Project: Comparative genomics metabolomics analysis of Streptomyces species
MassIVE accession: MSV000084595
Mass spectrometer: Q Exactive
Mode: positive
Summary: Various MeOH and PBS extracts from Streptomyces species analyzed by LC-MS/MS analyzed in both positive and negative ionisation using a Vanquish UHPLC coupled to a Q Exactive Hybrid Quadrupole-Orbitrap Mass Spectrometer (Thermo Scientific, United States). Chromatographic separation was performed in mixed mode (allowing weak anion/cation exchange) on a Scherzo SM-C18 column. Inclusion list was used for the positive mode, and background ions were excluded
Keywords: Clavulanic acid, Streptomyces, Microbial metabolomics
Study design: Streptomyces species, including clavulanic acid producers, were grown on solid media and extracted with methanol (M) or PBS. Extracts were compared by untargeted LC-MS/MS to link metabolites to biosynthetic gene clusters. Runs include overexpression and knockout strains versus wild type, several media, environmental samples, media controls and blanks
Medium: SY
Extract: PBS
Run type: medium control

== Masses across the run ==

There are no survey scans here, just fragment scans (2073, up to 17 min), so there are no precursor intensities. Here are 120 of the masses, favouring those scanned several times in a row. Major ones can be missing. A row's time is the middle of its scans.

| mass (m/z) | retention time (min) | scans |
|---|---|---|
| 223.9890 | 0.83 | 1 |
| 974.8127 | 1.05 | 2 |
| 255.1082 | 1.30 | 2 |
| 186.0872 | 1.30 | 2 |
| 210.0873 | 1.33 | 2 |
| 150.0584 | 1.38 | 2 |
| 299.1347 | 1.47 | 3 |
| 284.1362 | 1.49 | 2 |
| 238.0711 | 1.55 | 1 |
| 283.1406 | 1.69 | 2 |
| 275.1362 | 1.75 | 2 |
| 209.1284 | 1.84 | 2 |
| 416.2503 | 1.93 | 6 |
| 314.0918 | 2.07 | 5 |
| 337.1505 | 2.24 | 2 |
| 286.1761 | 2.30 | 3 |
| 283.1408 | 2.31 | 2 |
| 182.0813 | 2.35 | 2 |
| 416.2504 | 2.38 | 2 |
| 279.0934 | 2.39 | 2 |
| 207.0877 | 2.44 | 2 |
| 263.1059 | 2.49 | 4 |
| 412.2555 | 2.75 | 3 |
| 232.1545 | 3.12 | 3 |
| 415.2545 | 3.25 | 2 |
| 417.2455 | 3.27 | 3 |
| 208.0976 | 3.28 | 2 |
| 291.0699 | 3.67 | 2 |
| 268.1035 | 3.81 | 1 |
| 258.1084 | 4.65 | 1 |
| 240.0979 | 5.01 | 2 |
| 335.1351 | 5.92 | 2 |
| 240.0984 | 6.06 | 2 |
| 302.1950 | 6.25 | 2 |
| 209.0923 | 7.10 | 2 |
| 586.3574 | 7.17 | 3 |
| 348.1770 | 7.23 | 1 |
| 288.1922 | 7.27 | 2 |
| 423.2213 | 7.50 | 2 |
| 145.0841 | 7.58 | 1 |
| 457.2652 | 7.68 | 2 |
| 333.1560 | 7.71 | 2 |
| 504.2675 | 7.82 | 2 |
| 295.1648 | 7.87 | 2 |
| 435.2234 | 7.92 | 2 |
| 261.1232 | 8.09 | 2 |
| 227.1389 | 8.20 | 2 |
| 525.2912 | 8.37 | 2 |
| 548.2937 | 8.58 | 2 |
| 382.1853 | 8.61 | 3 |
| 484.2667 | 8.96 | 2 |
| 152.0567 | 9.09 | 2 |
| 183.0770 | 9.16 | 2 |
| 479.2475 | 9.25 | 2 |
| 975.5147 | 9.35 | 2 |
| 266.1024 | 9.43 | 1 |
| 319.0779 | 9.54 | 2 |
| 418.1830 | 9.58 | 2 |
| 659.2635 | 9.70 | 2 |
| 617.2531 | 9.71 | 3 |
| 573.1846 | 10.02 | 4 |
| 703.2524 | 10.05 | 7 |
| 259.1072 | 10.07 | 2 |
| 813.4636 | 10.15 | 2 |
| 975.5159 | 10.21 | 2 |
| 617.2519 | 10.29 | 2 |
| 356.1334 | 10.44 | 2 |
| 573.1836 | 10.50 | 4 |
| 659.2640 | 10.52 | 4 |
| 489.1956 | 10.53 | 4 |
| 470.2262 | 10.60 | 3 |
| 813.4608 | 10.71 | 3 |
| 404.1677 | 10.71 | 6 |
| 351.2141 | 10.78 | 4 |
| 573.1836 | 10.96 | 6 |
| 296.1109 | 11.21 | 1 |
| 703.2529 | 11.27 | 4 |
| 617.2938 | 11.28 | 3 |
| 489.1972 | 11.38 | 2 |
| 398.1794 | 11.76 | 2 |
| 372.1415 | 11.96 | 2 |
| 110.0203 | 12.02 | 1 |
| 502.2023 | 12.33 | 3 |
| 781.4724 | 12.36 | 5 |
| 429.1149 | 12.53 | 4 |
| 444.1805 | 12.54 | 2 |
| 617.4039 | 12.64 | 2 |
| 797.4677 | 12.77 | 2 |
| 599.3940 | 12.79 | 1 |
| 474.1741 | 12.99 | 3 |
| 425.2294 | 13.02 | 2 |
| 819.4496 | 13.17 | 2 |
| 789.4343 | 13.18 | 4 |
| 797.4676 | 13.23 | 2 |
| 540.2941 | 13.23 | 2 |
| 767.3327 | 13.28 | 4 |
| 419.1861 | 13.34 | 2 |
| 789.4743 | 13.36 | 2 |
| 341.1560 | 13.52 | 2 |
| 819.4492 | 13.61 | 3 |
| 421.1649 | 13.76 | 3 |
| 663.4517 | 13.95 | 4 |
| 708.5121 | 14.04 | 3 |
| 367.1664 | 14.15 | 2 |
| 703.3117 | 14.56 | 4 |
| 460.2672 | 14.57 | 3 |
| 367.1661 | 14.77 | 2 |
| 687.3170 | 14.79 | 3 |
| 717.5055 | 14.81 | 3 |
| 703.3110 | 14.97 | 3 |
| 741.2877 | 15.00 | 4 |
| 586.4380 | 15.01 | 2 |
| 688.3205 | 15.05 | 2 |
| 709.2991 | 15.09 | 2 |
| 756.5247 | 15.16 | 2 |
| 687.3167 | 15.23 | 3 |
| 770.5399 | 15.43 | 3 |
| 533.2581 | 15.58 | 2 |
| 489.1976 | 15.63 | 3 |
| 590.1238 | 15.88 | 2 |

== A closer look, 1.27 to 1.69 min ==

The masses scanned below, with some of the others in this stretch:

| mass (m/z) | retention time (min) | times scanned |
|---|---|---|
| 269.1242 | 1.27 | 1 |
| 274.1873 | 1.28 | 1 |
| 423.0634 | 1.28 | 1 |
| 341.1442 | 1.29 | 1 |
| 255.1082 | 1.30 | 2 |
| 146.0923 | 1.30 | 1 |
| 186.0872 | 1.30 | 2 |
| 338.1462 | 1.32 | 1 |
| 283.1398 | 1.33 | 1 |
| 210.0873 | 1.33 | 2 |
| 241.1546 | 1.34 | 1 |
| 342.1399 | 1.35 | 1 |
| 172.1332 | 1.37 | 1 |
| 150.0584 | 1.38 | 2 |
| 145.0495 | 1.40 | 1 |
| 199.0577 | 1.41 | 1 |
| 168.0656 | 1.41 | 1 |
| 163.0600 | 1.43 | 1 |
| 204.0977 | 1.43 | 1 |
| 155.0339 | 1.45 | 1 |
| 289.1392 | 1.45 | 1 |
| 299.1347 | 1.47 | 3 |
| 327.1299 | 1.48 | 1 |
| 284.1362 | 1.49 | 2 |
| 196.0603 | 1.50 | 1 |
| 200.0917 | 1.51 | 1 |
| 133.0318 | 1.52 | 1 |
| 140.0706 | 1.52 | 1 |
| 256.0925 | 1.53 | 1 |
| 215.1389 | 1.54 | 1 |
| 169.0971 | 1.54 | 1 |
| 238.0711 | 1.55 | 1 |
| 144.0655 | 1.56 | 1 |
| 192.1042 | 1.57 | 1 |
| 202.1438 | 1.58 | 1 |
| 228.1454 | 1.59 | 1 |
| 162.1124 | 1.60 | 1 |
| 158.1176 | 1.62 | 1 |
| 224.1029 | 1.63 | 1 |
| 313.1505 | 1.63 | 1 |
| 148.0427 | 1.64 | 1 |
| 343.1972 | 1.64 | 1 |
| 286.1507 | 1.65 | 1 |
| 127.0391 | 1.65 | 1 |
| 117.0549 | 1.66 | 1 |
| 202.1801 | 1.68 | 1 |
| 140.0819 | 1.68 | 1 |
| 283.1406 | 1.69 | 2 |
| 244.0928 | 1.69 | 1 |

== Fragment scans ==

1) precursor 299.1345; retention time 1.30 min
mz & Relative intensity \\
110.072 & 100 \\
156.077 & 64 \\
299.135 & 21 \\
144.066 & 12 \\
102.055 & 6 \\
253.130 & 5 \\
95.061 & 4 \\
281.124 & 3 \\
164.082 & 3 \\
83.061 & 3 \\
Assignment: Ion C12H19N4O5+, likely [M+H]+ of C12H18N4O5; structure open. Likely class: Peptidomimetics.
Structure candidates for C12H18N4O5 [M+H]+, most likely first:
- CC(O)C(=O)NCCC(=O)NC(Cc1cnc[nH]1)C(=O)O (in silico) 18%
- not listed 82%

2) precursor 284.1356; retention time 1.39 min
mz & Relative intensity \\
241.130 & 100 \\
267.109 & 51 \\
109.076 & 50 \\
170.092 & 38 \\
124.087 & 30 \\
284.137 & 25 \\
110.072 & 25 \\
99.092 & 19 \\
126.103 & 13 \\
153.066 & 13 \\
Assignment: Ion C11H18N5O4+, likely [M+H]+ of C11H17N5O4; structure open. Likely class: Carboxylic acids and derivatives.
Structure candidates for C11H17N5O4 [M+H]+, most likely first:
- Cn1cncc1CC(NC(=O)CCNC(N)=O)C(=O)O (in silico) 20%
- not listed 80%

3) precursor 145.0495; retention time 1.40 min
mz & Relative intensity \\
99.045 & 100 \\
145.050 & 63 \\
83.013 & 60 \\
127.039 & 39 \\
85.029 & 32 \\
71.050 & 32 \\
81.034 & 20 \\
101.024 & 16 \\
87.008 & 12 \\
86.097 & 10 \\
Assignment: Level 4: C6H9O4+.

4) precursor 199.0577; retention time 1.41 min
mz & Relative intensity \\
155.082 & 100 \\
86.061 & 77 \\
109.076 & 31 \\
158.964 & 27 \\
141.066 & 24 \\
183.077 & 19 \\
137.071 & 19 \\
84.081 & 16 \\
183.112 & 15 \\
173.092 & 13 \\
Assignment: By mass alone: 141.066 C6H9N2O2+. Formula: undetermined. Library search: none.

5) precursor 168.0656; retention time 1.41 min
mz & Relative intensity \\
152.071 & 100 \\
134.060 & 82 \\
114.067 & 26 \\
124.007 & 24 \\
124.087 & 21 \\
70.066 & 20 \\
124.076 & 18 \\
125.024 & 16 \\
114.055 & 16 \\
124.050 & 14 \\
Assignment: Neutral losses: CO2 to 124.076. Composition C8H10NO3+; not identified further.

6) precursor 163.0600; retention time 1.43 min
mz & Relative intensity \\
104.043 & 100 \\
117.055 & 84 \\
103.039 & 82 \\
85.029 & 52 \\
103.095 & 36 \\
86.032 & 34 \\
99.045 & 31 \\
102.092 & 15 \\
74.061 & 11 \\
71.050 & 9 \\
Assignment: Neutral losses: CH2O2 to 117.055, C2H4O2 to 103.039, CH2O2 + H2O to 99.045. Composition C6H11O5+; not identified further.

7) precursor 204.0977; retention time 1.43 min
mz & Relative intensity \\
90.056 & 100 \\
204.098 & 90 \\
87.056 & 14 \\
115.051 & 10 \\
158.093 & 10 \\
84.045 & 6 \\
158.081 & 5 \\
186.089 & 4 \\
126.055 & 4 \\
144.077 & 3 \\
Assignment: Ion C7H14N3O4+, likely [M+H]+ of C7H13N3O4; structure open. Likely class: Carboxylic acids and derivatives.

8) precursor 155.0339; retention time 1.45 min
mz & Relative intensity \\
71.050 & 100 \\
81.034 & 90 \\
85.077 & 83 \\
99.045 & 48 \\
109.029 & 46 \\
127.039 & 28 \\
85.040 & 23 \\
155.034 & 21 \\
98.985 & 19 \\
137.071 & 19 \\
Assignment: Neutral losses: CO to 127.039, CH2O2 to 109.029, C2H2O3 to 81.034. By mass alone: 127.039 C6H7O3+, 109.029 C6H5O2+, 99.045 C5H7O2+, 81.034 C5H5O+, 71.050 C4H7O+. Formula: undetermined. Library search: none.

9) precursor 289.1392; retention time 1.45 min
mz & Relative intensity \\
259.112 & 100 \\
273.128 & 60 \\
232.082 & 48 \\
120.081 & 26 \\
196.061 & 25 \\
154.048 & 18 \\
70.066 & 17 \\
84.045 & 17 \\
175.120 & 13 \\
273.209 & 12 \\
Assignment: Best ion formula, uncertain: C12H21N2O6+. The call may need more than this one scan.

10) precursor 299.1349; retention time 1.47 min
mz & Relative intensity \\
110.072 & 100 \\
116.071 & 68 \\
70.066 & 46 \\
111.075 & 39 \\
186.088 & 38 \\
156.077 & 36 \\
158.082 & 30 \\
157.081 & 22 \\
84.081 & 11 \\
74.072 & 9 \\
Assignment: Ion C12H19N4O5+, likely [M+H]+ of C12H18N4O5; structure open.
Structure candidates for C12H18N4O5 [M+H]+, most likely first:
- CC(NCCC(=O)NC(Cc1cnc[nH]1)C(=O)O)C(=O)O 15%
- not listed 85%

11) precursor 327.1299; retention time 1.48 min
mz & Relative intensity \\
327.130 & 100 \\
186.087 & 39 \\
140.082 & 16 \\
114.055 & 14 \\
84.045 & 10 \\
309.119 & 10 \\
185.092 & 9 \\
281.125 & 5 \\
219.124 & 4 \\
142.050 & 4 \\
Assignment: Composition C13H19N4O6+; not identified further.

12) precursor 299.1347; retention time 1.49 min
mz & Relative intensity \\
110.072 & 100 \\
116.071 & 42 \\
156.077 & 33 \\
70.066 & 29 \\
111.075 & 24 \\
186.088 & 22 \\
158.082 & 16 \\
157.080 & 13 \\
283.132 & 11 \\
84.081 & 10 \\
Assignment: Ion C12H19N4O5+, likely [M+H]+ of C12H18N4O5; structure open.
Structure candidates for C12H18N4O5 [M+H]+, most likely first:
- CC(NCCC(=O)NC(Cc1cnc[nH]1)C(=O)O)C(=O)O 15%
- not listed 85%

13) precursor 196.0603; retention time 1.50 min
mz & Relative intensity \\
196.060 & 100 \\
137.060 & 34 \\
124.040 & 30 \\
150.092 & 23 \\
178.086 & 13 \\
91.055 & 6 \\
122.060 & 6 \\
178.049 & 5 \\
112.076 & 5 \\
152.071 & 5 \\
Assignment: Composition C9H10NO4+; not identified further.

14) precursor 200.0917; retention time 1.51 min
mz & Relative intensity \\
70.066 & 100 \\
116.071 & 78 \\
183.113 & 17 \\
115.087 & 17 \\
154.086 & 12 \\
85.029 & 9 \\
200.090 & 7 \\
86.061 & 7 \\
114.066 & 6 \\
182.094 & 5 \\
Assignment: Ion C9H14NO4+, likely [M+H]+ of C9H13NO4; structure open.
Structure candidates for C9H13NO4 [M+H]+, most likely first:
- 1-(3-oxobutanoyl)pyrrolidine-2-carboxylic acid, CC(=O)CC(=O)N1CCCC1C(=O)O (in silico) 14%
- 1-(4-oxobutanoyl)pyrrolidine-2-carboxylic acid, O=CCCC(=O)N1CCCC1C(=O)O 6%
- (2-oxo-2-pyrrolidin-2-ylacetyl) propanoate, CCC(=O)OC(=O)C(=O)C1CCCN1 6%
- not listed 74%

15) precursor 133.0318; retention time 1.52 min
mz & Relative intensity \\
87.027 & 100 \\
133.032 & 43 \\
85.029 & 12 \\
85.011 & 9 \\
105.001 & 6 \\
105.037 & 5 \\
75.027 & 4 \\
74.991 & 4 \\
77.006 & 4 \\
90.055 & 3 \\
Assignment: Ion C5H9O2S+, likely [M+H]+ of C5H8O2S; structure open.
Structure candidates for C5H8O2S [M+H]+, most likely first:
- 3-methylsulfanyloxolan-2-one, CSC1CCOC1=O 49%
- C=CCOC(=O)SC (in silico) 4%
- not listed 47%

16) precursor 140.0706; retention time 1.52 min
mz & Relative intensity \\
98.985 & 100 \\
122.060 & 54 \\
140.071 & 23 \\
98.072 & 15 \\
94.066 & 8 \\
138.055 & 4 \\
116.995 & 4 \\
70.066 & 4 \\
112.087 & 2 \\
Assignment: Neutral losses: H2O to 122.060. Composition C7H10NO2+; not identified further. This scan alone may not settle the call.

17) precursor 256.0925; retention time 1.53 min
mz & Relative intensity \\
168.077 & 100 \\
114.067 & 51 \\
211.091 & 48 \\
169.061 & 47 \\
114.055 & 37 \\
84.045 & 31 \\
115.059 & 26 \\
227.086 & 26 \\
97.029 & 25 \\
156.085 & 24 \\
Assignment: By mass alone: 169.061 C7H9N2O3+, 168.077 C7H10N3O2+, 114.067 C4H8N3O+, 114.055 C5H8NO2+, 84.045 C4H6NO+. Formula: undetermined. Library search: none.

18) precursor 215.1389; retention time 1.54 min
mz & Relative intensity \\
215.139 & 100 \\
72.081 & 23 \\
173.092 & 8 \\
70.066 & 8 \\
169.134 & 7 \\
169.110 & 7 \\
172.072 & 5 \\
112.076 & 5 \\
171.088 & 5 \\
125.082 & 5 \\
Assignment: Ion C10H19N2O3+, likely [M+H]+ of C10H18N2O3; structure open.
Structure candidates for C10H18N2O3 [M+H]+, most likely first:
- H-Pro-Val-OH, CC(C)C(NC(=O)C1CCCN1)C(=O)O 6%
- 1-[2-(propan-2-ylamino)acetyl]pyrrolidine-2-carboxylic acid, CC(C)NCC(=O)N1CCCC1C(=O)O 5%
- not listed 89%

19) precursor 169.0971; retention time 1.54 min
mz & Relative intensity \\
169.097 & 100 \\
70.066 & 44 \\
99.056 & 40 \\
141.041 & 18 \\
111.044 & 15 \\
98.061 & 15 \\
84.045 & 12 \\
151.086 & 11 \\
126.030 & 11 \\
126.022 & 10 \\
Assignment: Neutral losses: H2O to 151.086. [M+H]+ of C8H12N2O2; best candidate, uncertain: Cyclo(-Ala-Pro), CC1N=C(O)C2CCCN2C1=O. This scan alone may not settle the call.
Structure candidates for C8H12N2O2 [M+H]+, most likely first:
- Cyclo(-Ala-Pro), CC1N=C(O)C2CCCN2C1=O 57%
- not listed 43%

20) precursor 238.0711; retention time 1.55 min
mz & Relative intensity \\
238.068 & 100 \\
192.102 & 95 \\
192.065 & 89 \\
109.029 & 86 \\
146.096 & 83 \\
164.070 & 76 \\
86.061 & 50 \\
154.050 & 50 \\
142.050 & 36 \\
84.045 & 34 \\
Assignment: Neutral losses: CH2O2 to 192.065, C2H2O3 to 164.070, C5H7NO3 to 109.029. By mass alone: 154.050 C7H8NO3+, 142.050 C6H8NO3+, 109.029 C6H5O2+, 86.061 C4H8NO+, 84.045 C4H6NO+. Formula: undetermined. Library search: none.

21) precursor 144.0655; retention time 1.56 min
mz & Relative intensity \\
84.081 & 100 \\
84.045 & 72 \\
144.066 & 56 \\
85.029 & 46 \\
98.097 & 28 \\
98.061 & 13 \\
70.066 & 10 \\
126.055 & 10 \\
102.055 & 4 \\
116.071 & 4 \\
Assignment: Composition C6H10NO3+; not identified further.

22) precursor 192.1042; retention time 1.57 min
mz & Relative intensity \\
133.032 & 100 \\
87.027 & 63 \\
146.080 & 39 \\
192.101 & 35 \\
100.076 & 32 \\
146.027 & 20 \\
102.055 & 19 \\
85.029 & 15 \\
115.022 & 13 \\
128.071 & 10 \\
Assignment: Neutral losses: C3H9N to 133.032. By mass alone: 102.055 C4H8NO2+, 100.076 C5H10NO+, 85.029 C4H5O2+. Formula: undetermined. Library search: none.

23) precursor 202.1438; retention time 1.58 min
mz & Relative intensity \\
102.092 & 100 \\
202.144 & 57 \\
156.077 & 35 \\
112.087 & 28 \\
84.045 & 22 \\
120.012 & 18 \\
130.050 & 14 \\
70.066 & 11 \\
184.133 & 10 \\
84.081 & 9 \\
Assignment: Ion C10H20NO3+, likely [M+H]+ of C10H19NO3; structure open.
Structure candidates for C10H19NO3 [M+H]+, most likely first:
- CC(=O)CC(C)NC(C(=O)O)C(C)C 24%
- not listed 76%

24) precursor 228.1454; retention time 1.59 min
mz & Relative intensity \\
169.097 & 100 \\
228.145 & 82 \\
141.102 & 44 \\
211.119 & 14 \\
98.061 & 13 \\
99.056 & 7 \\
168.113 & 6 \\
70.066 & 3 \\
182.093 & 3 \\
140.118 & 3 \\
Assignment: Ion C9H18N5O2+, likely [M+H]+ of C9H17N5O2; structure open. Likely class: Carboxylic acids and derivatives.
Structure candidates for C9H17N5O2 [M+H]+, most likely first:
- CC1NC(=O)C(CCCNC(=N)N)NC1=O (in silico) 15%
- not listed 85%

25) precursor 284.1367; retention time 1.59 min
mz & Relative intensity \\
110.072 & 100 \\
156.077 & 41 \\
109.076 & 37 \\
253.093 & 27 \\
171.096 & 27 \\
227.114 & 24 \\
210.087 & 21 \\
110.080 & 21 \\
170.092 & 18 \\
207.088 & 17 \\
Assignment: By mass alone: 170.092 C7H12N3O2+, 156.077 C6H10N3O2+, 109.076 C6H9N2+. Formula: undetermined. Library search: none.

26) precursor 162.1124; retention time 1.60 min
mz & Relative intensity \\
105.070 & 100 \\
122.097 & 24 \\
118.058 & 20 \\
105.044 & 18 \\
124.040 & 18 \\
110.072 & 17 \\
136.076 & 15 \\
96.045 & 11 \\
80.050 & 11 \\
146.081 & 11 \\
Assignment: Best ion formula, uncertain: C7H16NO3+. This scan alone may not settle the call. Much of the strong signal is not assigned to this ion.

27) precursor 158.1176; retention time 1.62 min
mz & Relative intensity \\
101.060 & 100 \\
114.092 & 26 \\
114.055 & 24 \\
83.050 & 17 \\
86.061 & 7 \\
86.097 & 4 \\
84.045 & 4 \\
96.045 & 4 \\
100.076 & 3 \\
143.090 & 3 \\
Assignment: Composition C8H16NO2+; not identified further.

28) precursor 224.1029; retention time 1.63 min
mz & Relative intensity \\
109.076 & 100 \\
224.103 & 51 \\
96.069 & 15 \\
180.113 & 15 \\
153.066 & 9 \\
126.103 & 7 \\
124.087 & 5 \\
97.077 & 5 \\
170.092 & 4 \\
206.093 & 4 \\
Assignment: Composition C10H14N3O3+; not identified further. Likely class: Carboxylic acids and derivatives.

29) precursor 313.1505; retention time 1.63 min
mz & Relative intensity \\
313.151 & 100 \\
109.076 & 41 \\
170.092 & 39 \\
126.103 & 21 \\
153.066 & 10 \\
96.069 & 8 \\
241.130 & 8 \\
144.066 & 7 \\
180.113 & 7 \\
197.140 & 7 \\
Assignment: Ion C13H21N4O5+, likely [M+H]+ of C13H20N4O5; structure open. Likely class: Peptidomimetics.
Structure candidates for C13H20N4O5 [M+H]+, most likely first:
- CC(O)C(=O)NCCC(=O)NC(Cc1cncn1C)C(=O)O (in silico) 15%
- CC(NCCC(=O)NC(Cc1cncn1C)C(=O)O)C(=O)O 4%
- not listed 81%

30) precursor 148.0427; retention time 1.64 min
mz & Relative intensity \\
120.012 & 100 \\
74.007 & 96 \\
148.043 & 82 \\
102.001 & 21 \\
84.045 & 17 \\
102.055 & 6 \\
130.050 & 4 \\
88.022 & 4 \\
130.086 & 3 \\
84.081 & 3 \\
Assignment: Composition C5H10NO2S+; not identified further.

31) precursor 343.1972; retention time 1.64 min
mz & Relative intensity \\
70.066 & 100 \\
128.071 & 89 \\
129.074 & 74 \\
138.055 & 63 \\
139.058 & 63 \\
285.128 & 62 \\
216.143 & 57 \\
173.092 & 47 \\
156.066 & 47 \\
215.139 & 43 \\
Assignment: By mass alone: 173.092 C7H13N2O3+, 156.066 C7H10NO3+, 138.055 C7H8NO2+, 128.071 C6H10NO2+. Formula: undetermined. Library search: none.

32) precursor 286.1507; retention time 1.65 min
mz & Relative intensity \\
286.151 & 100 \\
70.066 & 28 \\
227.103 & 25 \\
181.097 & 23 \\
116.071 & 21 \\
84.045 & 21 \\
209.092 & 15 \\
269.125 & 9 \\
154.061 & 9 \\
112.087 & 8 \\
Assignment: Ion C11H20N5O4+, likely [M+H]+ of C11H19N5O4; structure open. Likely class: Carboxylic acids and derivatives.
Structure candidates for C11H19N5O4 [M+H]+, most likely first:
- NC(N)=NCCCC(NC(=O)C1CCC(=O)N1)C(=O)O 17%
- not listed 83%

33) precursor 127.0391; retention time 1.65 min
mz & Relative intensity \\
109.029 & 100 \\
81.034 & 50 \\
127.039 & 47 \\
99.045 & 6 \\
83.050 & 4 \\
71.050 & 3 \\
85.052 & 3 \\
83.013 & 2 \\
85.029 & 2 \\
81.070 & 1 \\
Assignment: Composition C6H7O3+; not identified further.

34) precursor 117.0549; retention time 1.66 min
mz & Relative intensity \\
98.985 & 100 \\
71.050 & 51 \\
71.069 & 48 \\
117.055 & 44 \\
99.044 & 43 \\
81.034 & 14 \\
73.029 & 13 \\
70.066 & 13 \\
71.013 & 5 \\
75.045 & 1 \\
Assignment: Neutral losses: H2O to 99.044, 2 H2O to 81.034, CH2O2 to 71.050. By mass alone: 99.044 C5H7O2+, 73.029 C3H5O2+, 71.050 C4H7O+, 71.013 C3H3O2+. Formula: undetermined. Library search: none.

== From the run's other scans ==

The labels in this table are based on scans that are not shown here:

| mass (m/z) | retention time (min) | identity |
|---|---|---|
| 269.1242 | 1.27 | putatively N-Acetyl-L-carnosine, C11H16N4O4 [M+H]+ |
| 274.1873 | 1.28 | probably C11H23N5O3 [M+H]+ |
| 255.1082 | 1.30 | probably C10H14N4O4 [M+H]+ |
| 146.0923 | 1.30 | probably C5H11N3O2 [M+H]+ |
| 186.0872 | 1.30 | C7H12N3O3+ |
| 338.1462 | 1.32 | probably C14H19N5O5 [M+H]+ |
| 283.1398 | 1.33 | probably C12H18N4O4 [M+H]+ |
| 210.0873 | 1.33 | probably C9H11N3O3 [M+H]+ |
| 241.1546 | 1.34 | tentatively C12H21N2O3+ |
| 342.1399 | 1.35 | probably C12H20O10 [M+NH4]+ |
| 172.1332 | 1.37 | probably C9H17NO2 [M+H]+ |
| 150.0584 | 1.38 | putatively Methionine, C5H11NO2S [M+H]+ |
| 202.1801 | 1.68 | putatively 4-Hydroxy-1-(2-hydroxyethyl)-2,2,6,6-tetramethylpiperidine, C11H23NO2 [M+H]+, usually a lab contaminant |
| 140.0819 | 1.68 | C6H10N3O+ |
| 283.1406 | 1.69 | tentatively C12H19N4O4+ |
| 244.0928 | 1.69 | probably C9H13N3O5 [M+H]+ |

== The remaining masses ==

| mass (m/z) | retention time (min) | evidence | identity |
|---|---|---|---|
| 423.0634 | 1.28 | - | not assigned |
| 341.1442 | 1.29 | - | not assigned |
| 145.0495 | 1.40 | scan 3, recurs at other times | C6H9O4+ (perhaps background, or a peak's tail) |
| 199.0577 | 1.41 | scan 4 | not assigned |
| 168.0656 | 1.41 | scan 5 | probably C8H10NO3+ |
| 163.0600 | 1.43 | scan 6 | C6H11O5+ |
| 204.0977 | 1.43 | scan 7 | probably C7H13N3O4 [M+H]+ |
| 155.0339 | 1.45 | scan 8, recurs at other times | not assigned (perhaps background, or a peak's tail) |
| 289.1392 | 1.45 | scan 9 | tentatively C12H21N2O6+ |
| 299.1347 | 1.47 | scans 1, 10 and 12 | probably C12H18N4O5 [M+H]+ |
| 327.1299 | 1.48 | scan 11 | C13H19N4O6+ |
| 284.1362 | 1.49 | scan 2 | probably C11H17N5O4 [M+H]+ |
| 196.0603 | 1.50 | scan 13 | C9H10NO4+ |
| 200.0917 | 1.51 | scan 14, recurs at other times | probably C9H13NO4 [M+H]+ (perhaps background, or a peak's tail) |
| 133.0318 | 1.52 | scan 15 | probably C5H8O2S [M+H]+ |
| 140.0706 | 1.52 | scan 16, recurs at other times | probably C7H10NO2+ (perhaps background, or a peak's tail) |
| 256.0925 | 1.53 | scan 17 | not assigned |
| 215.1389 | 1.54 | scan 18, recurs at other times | probably C10H18N2O3 [M+H]+ (perhaps background, or a peak's tail) |
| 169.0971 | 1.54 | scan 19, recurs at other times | tentatively Cyclo(-Ala-Pro), C8H12N2O2 [M+H]+ (perhaps background, or a peak's tail) |
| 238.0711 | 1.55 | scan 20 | not assigned |
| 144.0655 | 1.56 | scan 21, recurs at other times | C6H10NO3+ (perhaps background, or a peak's tail) |
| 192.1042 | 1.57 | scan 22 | not assigned |
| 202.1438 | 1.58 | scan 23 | probably C10H19NO3 [M+H]+ |
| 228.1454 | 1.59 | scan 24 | probably C9H17N5O2 [M+H]+ |
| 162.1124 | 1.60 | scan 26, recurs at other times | tentatively C7H16NO3+ (the spectrum may be mixed) (perhaps background, or a peak's tail) |
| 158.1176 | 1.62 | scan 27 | C8H16NO2+ |
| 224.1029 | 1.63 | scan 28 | C10H14N3O3+ |
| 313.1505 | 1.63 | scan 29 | probably C13H20N4O5 [M+H]+ |
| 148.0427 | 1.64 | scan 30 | C5H10NO2S+ |
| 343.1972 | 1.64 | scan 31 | not assigned |
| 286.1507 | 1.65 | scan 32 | probably C11H19N5O4 [M+H]+ |
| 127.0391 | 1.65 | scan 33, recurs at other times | C6H7O3+ (perhaps background, or a peak's tail) |
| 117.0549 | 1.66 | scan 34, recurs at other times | not assigned (perhaps background, or a peak's tail) |